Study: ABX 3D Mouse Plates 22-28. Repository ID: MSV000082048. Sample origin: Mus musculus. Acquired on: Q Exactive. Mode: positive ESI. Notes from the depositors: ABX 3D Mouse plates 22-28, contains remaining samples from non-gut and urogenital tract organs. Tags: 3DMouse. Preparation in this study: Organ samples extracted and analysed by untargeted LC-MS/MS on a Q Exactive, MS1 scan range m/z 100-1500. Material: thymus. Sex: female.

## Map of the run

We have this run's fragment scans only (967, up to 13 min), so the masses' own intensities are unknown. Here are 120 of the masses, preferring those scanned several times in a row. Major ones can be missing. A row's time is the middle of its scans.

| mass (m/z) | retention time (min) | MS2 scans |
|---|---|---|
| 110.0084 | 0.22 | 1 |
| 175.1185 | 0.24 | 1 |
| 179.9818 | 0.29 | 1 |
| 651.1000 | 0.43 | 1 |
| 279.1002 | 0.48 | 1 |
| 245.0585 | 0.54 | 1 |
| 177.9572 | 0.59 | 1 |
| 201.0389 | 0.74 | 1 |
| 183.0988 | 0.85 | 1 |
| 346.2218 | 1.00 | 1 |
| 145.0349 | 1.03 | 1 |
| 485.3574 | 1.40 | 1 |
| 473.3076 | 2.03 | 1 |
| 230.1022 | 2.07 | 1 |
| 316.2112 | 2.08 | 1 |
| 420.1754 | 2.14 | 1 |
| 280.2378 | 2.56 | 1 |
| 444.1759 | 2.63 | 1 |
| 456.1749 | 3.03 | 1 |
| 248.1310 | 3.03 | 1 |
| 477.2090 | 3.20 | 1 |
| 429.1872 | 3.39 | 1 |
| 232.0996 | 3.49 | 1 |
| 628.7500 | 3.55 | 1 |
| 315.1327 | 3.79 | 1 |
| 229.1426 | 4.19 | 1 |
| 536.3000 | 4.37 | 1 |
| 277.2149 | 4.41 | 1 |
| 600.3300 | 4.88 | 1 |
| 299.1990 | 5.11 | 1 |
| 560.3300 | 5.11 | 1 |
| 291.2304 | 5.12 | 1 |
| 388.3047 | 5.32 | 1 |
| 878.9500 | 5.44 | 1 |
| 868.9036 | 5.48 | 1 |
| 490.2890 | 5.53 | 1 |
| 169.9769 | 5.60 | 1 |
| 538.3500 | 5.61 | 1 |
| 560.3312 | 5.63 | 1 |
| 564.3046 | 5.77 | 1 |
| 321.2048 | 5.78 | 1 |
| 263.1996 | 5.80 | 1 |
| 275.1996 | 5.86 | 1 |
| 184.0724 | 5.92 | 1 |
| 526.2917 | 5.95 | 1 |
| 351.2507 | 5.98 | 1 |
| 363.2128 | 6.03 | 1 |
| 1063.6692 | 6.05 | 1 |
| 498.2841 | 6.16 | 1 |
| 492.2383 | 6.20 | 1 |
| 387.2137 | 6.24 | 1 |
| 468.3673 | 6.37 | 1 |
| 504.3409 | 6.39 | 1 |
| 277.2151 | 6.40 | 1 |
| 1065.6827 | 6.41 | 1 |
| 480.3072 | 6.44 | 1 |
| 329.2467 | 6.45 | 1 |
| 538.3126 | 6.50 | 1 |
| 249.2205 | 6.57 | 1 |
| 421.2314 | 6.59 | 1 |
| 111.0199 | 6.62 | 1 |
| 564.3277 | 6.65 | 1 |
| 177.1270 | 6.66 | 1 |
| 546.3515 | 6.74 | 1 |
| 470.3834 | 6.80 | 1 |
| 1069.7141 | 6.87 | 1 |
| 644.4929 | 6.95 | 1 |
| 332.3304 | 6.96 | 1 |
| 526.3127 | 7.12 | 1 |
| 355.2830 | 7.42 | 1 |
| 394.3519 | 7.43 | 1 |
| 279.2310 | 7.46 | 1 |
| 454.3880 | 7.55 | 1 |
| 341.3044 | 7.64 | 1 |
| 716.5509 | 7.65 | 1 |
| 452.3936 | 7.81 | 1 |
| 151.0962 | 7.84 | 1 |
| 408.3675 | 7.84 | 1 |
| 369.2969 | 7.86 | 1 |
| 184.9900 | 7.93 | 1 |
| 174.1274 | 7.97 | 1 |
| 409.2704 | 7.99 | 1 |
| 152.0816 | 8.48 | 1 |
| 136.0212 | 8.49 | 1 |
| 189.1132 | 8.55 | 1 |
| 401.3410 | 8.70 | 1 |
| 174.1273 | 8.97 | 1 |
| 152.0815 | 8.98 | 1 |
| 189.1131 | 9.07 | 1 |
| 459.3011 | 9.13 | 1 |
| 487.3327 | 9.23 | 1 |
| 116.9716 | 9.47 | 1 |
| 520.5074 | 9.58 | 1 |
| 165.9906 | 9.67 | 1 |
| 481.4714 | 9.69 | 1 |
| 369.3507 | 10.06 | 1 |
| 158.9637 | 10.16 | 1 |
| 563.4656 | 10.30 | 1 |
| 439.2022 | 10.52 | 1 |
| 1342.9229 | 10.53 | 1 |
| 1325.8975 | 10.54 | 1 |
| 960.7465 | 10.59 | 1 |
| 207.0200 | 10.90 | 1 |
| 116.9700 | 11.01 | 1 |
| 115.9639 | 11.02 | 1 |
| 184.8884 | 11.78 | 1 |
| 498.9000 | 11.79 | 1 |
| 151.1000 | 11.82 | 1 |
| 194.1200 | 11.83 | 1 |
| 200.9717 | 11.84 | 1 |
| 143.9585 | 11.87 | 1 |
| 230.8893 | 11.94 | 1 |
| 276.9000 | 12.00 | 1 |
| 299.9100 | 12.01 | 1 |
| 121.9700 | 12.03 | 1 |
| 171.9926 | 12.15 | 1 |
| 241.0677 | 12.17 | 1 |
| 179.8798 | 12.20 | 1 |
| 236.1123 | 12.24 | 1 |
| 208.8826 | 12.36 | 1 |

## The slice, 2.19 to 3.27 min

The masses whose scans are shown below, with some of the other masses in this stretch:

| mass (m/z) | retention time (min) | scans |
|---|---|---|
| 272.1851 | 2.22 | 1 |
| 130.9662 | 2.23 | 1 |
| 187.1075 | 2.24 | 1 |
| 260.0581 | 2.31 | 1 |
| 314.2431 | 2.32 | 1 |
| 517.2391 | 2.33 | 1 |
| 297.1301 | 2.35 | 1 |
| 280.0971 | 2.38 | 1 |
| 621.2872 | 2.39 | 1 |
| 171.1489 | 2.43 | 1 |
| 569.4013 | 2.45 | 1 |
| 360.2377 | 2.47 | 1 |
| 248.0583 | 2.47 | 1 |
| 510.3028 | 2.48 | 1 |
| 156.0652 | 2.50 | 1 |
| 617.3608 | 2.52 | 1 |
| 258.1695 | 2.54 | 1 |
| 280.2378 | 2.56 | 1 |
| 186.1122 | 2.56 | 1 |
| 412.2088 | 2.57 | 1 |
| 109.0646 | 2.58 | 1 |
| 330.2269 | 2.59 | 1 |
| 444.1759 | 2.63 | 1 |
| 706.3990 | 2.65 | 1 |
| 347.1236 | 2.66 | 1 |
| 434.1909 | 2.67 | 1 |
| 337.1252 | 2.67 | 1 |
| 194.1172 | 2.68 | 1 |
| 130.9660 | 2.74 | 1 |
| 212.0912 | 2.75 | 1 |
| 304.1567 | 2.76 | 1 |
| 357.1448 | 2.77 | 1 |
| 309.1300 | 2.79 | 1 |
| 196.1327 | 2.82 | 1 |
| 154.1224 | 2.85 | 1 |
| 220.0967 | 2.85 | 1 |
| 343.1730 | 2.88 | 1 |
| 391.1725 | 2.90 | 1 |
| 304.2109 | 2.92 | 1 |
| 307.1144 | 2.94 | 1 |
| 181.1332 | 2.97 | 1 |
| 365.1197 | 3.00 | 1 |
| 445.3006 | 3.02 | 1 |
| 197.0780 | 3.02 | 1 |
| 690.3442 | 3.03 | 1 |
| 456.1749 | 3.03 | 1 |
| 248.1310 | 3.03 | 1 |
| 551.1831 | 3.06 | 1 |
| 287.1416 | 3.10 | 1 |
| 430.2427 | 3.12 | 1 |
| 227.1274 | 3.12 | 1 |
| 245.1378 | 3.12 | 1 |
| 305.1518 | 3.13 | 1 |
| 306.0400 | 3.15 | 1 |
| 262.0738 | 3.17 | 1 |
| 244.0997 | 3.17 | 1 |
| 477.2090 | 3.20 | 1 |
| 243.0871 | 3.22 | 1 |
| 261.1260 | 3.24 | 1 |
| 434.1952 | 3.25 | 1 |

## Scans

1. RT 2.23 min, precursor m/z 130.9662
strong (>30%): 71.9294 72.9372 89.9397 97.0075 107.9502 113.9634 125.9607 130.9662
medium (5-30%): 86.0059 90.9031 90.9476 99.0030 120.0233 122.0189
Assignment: Probably not a sample metabolite as such: iron adduct ion, FeC2H5NO2+. (p = 0.97)

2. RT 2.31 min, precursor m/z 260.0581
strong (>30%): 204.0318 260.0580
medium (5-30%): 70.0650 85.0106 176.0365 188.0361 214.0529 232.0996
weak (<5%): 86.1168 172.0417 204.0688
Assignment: Tentative composition C10H14NO5S+. (p = 0.66).
Peak formulas, by exact mass: m/z 70.0650 C4H8N+; m/z 85.0106 C4H5S+; m/z 172.0417 C7H10NO2S+; m/z 176.0365 C6H10NO3S+; m/z 204.0318 C7H10NO4S+; m/z 204.0688 C8H14NO3S+; m/z 214.0529 C9H12NO3S+; m/z 260.0580 precursor

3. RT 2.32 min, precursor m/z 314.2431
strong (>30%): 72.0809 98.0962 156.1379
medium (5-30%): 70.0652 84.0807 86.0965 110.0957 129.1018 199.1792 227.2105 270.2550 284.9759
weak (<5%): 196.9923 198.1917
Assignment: Tentative composition C16H32N3O3+. (p = 0.66).
Peak formulas, by exact mass: m/z 70.0652 C4H8N+; m/z 72.0809 C4H10N+; m/z 84.0807 C5H10N+; m/z 86.0965 C5H12N+; m/z 98.0962 C6H12N+; m/z 110.0957 C7H12N+; m/z 129.1018 C6H13N2O+; m/z 156.1379 C9H18NO+; m/z 199.1792 C11H23N2O+; m/z 227.2105 C13H27N2O+

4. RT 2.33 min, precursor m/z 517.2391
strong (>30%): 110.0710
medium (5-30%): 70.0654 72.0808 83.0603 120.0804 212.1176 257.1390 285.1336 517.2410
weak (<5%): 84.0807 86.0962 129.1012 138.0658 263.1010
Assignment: Ion C24H33N6O7+, likely [M+H]+ of C24H32N6O7; structure open. (p = 0.97).
Candidates for C24H32N6O7 [M+H]+, with the chance of each: CC(C)C(NC(=O)C(Cc1ccccc1)NC(=O)C(N)Cc1cnc[nH]1)C(=O)NC(CC(=O)O)C(=O)O (in silico): 10%; CC(C)C(NC(=O)C(CC(=O)O)NC(=O)C(Cc1ccccc1)NC(=O)C(N)Cc1cnc[nH]1)C(=O)O (in silico): 8%; other: 82%
Peak formulas, by exact mass: m/z 70.0654 C4H8N+; m/z 72.0808 C4H10N+; m/z 83.0603 C4H7N2+; m/z 86.0962 C5H12N+; m/z 110.0710 C5H8N3+; m/z 120.0804 C8H10N+; m/z 212.1176 C13H14N3+; m/z 257.1390 C14H17N4O+; m/z 517.2410 precursor

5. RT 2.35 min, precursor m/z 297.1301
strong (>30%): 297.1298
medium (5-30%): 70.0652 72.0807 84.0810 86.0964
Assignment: Reads as inorganic or metal-containing ion. This scan alone may not settle the call. (p = 0.78)

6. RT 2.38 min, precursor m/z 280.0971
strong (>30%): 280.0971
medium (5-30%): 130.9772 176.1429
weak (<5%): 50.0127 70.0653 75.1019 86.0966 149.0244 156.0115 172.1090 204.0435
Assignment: Tentatively CN(CCCc1ccccc1)CCS(=O)(=O)O (C12H19NO3S, [M+Na]+). (p = 0.56).
Candidates for C12H19NO3S [M+Na]+, with the chance of each: CN(CCCc1ccccc1)CCS(=O)(=O)O: 56%; other: 44%
Peak formulas, by exact mass: m/z 70.0653 C4H8N+; m/z 86.0966 C5H12N+; m/z 130.9772 C2H4NaO3S+; m/z 156.0115 C6H6NO2S+; m/z 172.1090 C10H15NNa+; m/z 176.1429 C12H18N+; m/z 280.0971 precursor

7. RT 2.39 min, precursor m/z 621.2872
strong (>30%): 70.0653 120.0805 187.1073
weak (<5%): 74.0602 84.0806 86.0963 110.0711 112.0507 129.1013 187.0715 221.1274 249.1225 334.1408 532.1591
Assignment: Tentative composition C28H41N6O10+. (p = 0.69).
Peak formulas, by exact mass: m/z 70.0653 C4H8N+; m/z 86.0963 C5H12N+; m/z 110.0711 C5H8N3+; m/z 112.0507 C4H6N3O+; m/z 120.0805 C8H10N+; m/z 187.1073 C8H15N2O3+; m/z 221.1274 C12H17N2O2+

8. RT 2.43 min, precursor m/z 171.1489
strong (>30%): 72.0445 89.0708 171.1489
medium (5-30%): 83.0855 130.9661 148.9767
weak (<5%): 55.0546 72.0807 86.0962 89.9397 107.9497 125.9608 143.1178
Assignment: Tentatively 3-Cyclohexyl-1,1-dimethylurea, CN(C)C(=O)NC1CCCCC1 (C9H18N2O, [M+H]+). (p = 0.58).
Candidates for C9H18N2O [M+H]+, with the chance of each: 3-Cyclohexyl-1,1-dimethylurea, CN(C)C(=O)NC1CCCCC1: 58%; other: 42%
Peak formulas, by exact mass: m/z 55.0546 C4H7+; m/z 72.0445 C3H6NO+; m/z 83.0855 C6H11+; m/z 86.0962 C5H12N+; m/z 89.0708 C3H9N2O+; m/z 171.1489 precursor

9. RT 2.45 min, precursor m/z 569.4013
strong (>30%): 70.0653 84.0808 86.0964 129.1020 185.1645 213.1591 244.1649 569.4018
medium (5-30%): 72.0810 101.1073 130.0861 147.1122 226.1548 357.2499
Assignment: Ion C28H53N6O6+, likely [M+H]+ of C28H52N6O6; structure open. (p = 0.99).
Peak formulas, by exact mass: m/z 70.0653 C4H8N+; m/z 72.0810 C4H10N+; m/z 84.0808 C5H10N+; m/z 86.0964 C5H12N+; m/z 101.1073 C5H13N2+; m/z 129.1020 C6H13N2O+; m/z 130.0861 C6H12NO2+; m/z 147.1122 C6H15N2O2+; m/z 185.1645 C10H21N2O+; m/z 213.1591 C11H21N2O2+; m/z 226.1548 C11H20N3O2+; m/z 244.1649 C11H22N3O3+; m/z 357.2499 C17H33N4O4+; m/z 569.4018 precursor

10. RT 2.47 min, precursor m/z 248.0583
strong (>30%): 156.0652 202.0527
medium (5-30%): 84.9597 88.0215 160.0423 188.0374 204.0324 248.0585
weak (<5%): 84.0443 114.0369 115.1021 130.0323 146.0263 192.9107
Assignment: Best formula C9H13NO5S as [M+H]+; not identified further.
Peak formulas, by exact mass: m/z 88.0215 C3H6NS+; m/z 156.0652 C7H10NO3+; m/z 160.0423 C6H10NO2S+; m/z 188.0374 C7H10NO3S+; m/z 202.0527 C8H12NO3S+; m/z 204.0324 C7H10NO4S+; m/z 248.0585 precursor

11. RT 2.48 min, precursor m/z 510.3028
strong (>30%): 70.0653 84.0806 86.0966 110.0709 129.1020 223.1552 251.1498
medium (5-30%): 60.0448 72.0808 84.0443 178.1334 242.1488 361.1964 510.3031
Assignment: Ion C23H40N7O6+, likely [M+H]+ of C23H39N7O6; structure open. (p = 0.73).
Peak formulas, by exact mass: m/z 60.0448 C2H6NO+; m/z 70.0653 C4H8N+; m/z 72.0808 C4H10N+; m/z 84.0443 C4H6NO+; m/z 84.0806 C5H10N+; m/z 86.0966 C5H12N+; m/z 110.0709 C5H8N3+; m/z 129.1020 C6H13N2O+; m/z 178.1334 C10H16N3+; m/z 223.1552 C11H19N4O+; m/z 242.1488 C11H20N3O3+; m/z 251.1498 C12H19N4O2+; m/z 361.1964 C17H25N6O3+; m/z 510.3031 precursor

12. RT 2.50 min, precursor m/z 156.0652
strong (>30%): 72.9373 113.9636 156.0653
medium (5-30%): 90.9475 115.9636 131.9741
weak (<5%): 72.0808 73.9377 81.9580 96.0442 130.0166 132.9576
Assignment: Tentative composition C7H10NO3+. This ion alone may not settle the call.

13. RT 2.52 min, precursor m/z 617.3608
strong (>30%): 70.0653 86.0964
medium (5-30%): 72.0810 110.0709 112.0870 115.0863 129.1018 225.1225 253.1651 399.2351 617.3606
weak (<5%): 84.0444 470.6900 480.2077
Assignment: Ion C26H49N8O9+, likely [M+H]+ of C26H48N8O9; structure open. (p = 0.75).
Peak formulas, by exact mass: m/z 70.0653 C4H8N+; m/z 72.0810 C4H10N+; m/z 84.0444 C4H6NO+; m/z 86.0964 C5H12N+; m/z 110.0709 C5H8N3+; m/z 112.0870 C5H10N3+; m/z 115.0863 C5H11N2O+; m/z 129.1018 C6H13N2O+; m/z 225.1225 C11H17N2O3+; m/z 399.2351 C17H31N6O5+; m/z 617.3606 precursor

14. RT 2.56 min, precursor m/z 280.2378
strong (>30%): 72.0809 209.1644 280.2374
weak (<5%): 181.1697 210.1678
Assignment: Tentative composition C16H30N3O+. (p = 0.58).
Peak formulas, by exact mass: m/z 72.0809 C4H10N+; m/z 209.1644 C12H21N2O+; m/z 280.2374 precursor

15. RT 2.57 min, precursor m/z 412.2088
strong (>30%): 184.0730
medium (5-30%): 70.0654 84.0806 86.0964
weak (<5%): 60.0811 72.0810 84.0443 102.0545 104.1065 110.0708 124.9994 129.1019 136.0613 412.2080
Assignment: Ion C17H35NO8P+, likely [M+H]+ of C17H34NO8P; structure open. (p = 0.73).
Peak formulas, by exact mass: m/z 70.0654 C4H8N+; m/z 84.0806 C5H10N+; m/z 86.0964 C5H12N+; m/z 184.0730 C5H15NO4P+; m/z 412.2080 precursor

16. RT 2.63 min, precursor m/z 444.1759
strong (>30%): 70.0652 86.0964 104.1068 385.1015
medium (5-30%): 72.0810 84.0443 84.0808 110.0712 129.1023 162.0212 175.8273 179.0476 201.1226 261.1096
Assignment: Neutral losses: C3H9N to 385.1015. Tentative formulas, best first: C22H26N3O7+, score 0.80. Top candidate: [M+H]+ of C22H25N3O7. If C22H26N3O7+: assigned product ions: 385.1015 C19H17N2O7+, 201.1226 C9H17N2O3+, 129.1023 C6H13N2O+, 110.0712 C5H8N3+, 104.1068 C5H14NO+, 86.0964 C5H12N+, 84.0808 C5H10N+, 84.0443 C4H6NO+, 72.0810 C4H10N+, 70.0652 C4H8N+. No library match.

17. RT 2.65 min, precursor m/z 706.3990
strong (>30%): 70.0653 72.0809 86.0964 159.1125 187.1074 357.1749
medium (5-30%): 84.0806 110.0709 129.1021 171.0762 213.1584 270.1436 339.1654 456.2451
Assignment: Tentative composition C30H56N7O12+. This scan alone may not settle the call. (p = 0.72).
Candidates for C30H55N7O12 [M+H]+, with the chance of each: CC(C)CC(NC(=O)C(NC(=O)C(CO)NC(=O)C(NC(=O)C(NC(=O)C(N)CO)C(C)C)C(C)O)C(C)C)C(=O)NC(C(=O)O)C(C)O (in silico): 11%; other: 89%
Peak formulas, by exact mass: m/z 70.0653 C4H8N+; m/z 72.0809 C4H10N+; m/z 84.0806 C5H10N+; m/z 86.0964 C5H12N+; m/z 110.0709 C5H8N3+; m/z 129.1021 C6H13N2O+; m/z 159.1125 C7H15N2O2+; m/z 171.0762 C7H11N2O3+; m/z 187.1074 C8H15N2O3+; m/z 270.1436 C12H20N3O4+; m/z 456.2451 C20H34N5O7+

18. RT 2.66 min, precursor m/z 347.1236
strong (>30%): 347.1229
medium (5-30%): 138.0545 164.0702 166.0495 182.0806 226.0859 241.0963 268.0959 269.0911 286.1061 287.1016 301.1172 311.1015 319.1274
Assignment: Ion C17H19N2O6+, likely [M+H]+ of C17H18N2O6; structure open. (p = 0.81).
Peak formulas, by exact mass: m/z 138.0545 C7H8NO2+; m/z 164.0702 C9H10NO2+; m/z 166.0495 C8H8NO3+; m/z 182.0806 C9H12NO3+; m/z 226.0859 C14H12NO2+; m/z 241.0963 C14H13N2O2+; m/z 268.0959 C16H14NO3+; m/z 269.0911 C15H13N2O3+; m/z 286.1061 C16H16NO4+; m/z 287.1016 C15H15N2O4+; m/z 301.1172 C16H17N2O4+; m/z 311.1015 C17H15N2O4+; m/z 319.1274 C16H19N2O5+; m/z 347.1229 precursor

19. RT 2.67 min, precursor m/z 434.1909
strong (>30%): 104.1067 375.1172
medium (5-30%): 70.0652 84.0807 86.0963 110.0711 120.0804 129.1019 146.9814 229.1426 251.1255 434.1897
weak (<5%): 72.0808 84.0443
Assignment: Tentatively the lipid LPC 9:1;O (C17H34NO8P, [M+Na]+). (p = 0.51).
Peak formulas, by exact mass: m/z 70.0652 C4H8N+; m/z 84.0807 C5H10N+; m/z 86.0963 C5H12N+; m/z 104.1067 C5H14NO+; m/z 120.0804 C8H10N+; m/z 146.9814 C2H5NaO4P+; m/z 229.1426 C12H21O4+; m/z 251.1255 C12H20NaO4+; m/z 375.1172 C14H25NaO8P+; m/z 434.1897 precursor

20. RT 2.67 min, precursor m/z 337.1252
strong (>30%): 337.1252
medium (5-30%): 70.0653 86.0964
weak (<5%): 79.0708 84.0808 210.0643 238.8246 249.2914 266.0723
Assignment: Low-mass fragments fit 86.0964 C5H12N+, 84.0808 C5H10N+, 70.0653 C4H8N+. No formula scored well. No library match.

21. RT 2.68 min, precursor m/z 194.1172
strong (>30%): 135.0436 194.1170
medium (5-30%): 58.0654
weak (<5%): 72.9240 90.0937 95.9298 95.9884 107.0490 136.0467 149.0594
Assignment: Tentatively (4-carboxyphenyl)methyl-trimethylazanium, C[N+](C)(C)Cc1ccc(C(=O)O)cc1 (C11H16NO2, [M]+). (p = 0.58).
Candidates for C11H16NO2 [M]+, with the chance of each: (4-carboxyphenyl)methyl-trimethylazanium, C[N+](C)(C)Cc1ccc(C(=O)O)cc1: 58%; (3-carboxyphenyl)methyl-trimethylazanium, C[N+](C)(C)Cc1cccc(C(=O)O)c1: 6%; other: 36%
Peak formulas, by exact mass: m/z 58.0654 C3H8N+; m/z 107.0490 C7H7O+; m/z 135.0436 C8H7O2+; m/z 194.1170 precursor

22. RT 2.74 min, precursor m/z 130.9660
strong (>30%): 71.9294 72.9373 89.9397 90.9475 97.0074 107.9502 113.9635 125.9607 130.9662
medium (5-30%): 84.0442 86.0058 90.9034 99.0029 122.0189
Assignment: Probably not a sample metabolite as such: iron adduct ion, FeC2H5NO2+. (p = 0.97)

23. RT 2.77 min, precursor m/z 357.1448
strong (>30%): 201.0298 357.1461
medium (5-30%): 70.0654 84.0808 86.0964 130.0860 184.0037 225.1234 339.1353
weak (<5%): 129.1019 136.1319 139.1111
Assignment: Tentative composition C14H26N2NaO5S+. (p = 0.75).
Peak formulas, by exact mass: m/z 70.0654 C4H8N+; m/z 84.0808 C5H10N+; m/z 86.0964 C5H12N+; m/z 130.0860 C6H12NO2+; m/z 184.0037 C5H7NNaO3S+; m/z 201.0298 C5H10N2NaO3S+; m/z 225.1234 C11H17N2O3+; m/z 339.1353 C14H24N2NaO4S+; m/z 357.1461 precursor

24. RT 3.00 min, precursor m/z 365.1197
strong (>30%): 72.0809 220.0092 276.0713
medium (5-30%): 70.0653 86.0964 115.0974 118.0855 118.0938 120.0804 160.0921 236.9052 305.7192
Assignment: Low-mass fragments fit 120.0804 C8H10N+, 118.0855 C5H12NO2+, 115.0974 C4H11N4+, 86.0964 C5H12N+, 72.0809 C4H10N+, 70.0653 C4H8N+. Tentative formulas, best first: C14H17N6O6+, score 0.37. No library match.

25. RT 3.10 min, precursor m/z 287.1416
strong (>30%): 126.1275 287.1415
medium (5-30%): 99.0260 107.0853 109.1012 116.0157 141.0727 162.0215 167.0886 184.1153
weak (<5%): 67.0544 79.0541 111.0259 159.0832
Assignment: Tentative composition C13H23N2O3S+. (p = 0.87).
Peak formulas, by exact mass: m/z 67.0544 C5H7+; m/z 79.0541 C6H7+; m/z 99.0260 C5H7S+; m/z 107.0853 C8H11+; m/z 109.1012 C8H13+; m/z 111.0259 C6H7S+; m/z 116.0157 C4H6NOS+; m/z 126.1275 C8H16N+; m/z 141.0727 C8H13S+; m/z 159.0832 C8H15OS+; m/z 162.0215 C5H8NO3S+; m/z 167.0886 C10H15S+; m/z 184.1153 C10H18NS+; m/z 287.1415 precursor

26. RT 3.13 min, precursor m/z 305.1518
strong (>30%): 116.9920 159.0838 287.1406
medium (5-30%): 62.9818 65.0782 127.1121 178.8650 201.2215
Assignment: Ion C13H25N2O4S+, likely [M+H]+ of C13H24N2O4S; structure open. (p = 0.85). Class: Carboxylic acids and derivatives. This scan alone may not settle the call.
Candidates for C13H24N2O4S [M+H]+, with the chance of each: CCCCCC(=O)CCSCC(N)C(=O)NCC(=O)O (in silico): 18%; other: 82%
Peak formulas, by exact mass: m/z 116.9920 C2HN2O4+; m/z 127.1121 C8H15O+; m/z 159.0838 C8H15OS+

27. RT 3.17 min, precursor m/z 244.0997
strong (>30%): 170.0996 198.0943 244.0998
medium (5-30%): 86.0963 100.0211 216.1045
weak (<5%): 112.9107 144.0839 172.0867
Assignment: Ion C11H18NO3S+, likely [M+H]+ of C11H17NO3S; structure open. (p = 0.75).
Peak formulas, by exact mass: m/z 86.0963 C5H12N+; m/z 100.0211 C4H6NS+; m/z 144.0839 C7H14NS+; m/z 170.0996 C9H16NS+; m/z 198.0943 C10H16NOS+; m/z 216.1045 C10H18NO2S+; m/z 244.0998 precursor

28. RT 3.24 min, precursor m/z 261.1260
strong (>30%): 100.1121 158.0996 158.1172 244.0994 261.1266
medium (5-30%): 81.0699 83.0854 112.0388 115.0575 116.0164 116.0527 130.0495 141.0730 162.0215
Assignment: Tentatively 2-[(2-pentyl-1,3-thiazolidine-4-carbonyl)amino]acetic acid, CCCCCC1NC(C(=O)NCC(=O)O)CS1 or a related isomer (C11H20N2O3S, [M+H]+). (p = 0.66).
Peak formulas, by exact mass: m/z 81.0699 C6H9+; m/z 83.0854 C6H11+; m/z 100.1121 C6H14N+; m/z 112.0388 C5H6NO2+; m/z 115.0575 C6H11S+; m/z 116.0164 C4H6NOS+; m/z 116.0527 C5H10NS+; m/z 130.0495 C5H8NO3+; m/z 141.0730 C8H13S+; m/z 158.0996 C8H16NS+; m/z 158.1172 C8H16NO2+; m/z 162.0215 C5H8NO3S+; m/z 244.0994 C11H18NO3S+; m/z 261.1266 precursor

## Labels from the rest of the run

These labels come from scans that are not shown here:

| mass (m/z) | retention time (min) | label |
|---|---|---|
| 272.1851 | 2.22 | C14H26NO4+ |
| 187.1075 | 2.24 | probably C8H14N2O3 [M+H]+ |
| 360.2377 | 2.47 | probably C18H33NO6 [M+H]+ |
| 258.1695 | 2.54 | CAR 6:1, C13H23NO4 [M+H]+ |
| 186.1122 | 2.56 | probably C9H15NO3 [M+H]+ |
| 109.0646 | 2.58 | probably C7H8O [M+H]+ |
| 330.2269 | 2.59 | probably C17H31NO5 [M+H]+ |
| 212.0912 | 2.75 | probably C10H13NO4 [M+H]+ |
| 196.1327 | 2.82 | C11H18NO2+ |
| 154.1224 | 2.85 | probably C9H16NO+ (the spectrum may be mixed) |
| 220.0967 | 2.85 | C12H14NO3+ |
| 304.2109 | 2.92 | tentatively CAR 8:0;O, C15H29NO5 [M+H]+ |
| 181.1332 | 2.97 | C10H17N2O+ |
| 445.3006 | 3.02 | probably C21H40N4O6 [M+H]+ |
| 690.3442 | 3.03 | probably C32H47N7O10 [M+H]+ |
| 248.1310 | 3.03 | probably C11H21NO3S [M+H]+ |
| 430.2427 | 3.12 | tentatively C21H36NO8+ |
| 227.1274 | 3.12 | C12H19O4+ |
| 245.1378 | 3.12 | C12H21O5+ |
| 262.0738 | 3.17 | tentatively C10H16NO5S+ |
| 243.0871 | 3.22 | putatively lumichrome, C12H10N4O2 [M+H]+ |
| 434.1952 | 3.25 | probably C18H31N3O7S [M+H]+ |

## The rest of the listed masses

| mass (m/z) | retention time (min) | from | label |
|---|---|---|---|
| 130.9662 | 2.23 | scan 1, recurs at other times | probably an iron adduct ion (perhaps background, or a peak's tail) |
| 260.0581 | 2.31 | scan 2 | tentatively C10H14NO5S+ |
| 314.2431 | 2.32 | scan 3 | tentatively C16H32N3O3+ |
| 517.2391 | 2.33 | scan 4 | probably C24H32N6O7 [M+H]+ |
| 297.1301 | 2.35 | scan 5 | probably an inorganic or metal-containing ion |
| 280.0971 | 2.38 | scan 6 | tentatively CN(CCCc1ccccc1)CCS(=O)(=O)O, C12H19NO3S [M+Na]+ |
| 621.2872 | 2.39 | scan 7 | tentatively C28H41N6O10+ |
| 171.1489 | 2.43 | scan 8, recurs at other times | tentatively 3-Cyclohexyl-1,1-dimethylurea, C9H18N2O [M+H]+ (perhaps background, or a peak's tail) |
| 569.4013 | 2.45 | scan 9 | probably C28H52N6O6 [M+H]+ |
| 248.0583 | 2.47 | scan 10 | probably C9H13NO5S [M+H]+ |
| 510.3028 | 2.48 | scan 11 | probably C23H39N7O6 [M+H]+ |
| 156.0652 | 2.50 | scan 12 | tentatively C7H10NO3+ |
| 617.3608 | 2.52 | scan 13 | probably C26H48N8O9 [M+H]+ |
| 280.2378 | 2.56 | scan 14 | tentatively C16H30N3O+ |
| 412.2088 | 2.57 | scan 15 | probably C17H34NO8P [M+H]+ |
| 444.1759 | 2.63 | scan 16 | unknown |
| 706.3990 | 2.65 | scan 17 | tentatively C30H56N7O12+ |
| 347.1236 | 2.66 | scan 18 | probably C17H18N2O6 [M+H]+ |
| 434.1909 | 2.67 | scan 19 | tentatively LPC 9:1;O, C17H34NO8P [M+Na]+ |
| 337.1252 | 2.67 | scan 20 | unknown |
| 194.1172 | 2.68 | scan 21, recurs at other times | tentatively (4-carboxyphenyl)methyl-trimethylazanium, C11H16NO2 [M]+, usually a lab contaminant (perhaps background, or a peak's tail) |
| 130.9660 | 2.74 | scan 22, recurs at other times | probably an iron adduct ion (perhaps background, or a peak's tail) |
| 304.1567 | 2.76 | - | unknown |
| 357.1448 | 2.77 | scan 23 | tentatively C14H26N2NaO5S+ |
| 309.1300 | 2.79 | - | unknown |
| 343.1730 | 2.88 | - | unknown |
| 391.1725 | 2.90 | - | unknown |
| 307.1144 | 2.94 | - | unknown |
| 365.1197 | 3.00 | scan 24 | unknown |
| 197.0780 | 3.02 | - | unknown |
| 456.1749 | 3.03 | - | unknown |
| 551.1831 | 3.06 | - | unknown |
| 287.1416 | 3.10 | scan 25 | tentatively C13H23N2O3S+ |
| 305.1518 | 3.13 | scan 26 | probably C13H24N2O4S [M+H]+ |
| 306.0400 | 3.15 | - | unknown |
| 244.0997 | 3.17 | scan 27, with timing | probably [M+H-NH3]+ of the molecule that gives 261.1260 (C11H20N2O3S) |
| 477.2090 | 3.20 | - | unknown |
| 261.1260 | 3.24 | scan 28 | tentatively 2-[(2-pentyl-1,3-thiazolidine-4-carbonyl)amino]acetic acid or an isomer, C11H20N2O3S [M+H]+ |

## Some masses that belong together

- At 3.24 min, 2 masses probably come from one molecule, tentatively 2-[(2-pentyl-1,3-thiazolidine-4-carbonyl)amino]acetic acid or an isomer (C11H20N2O3S): 261.1260 [M+H]+ and 244.0997 [M+H-NH3]+.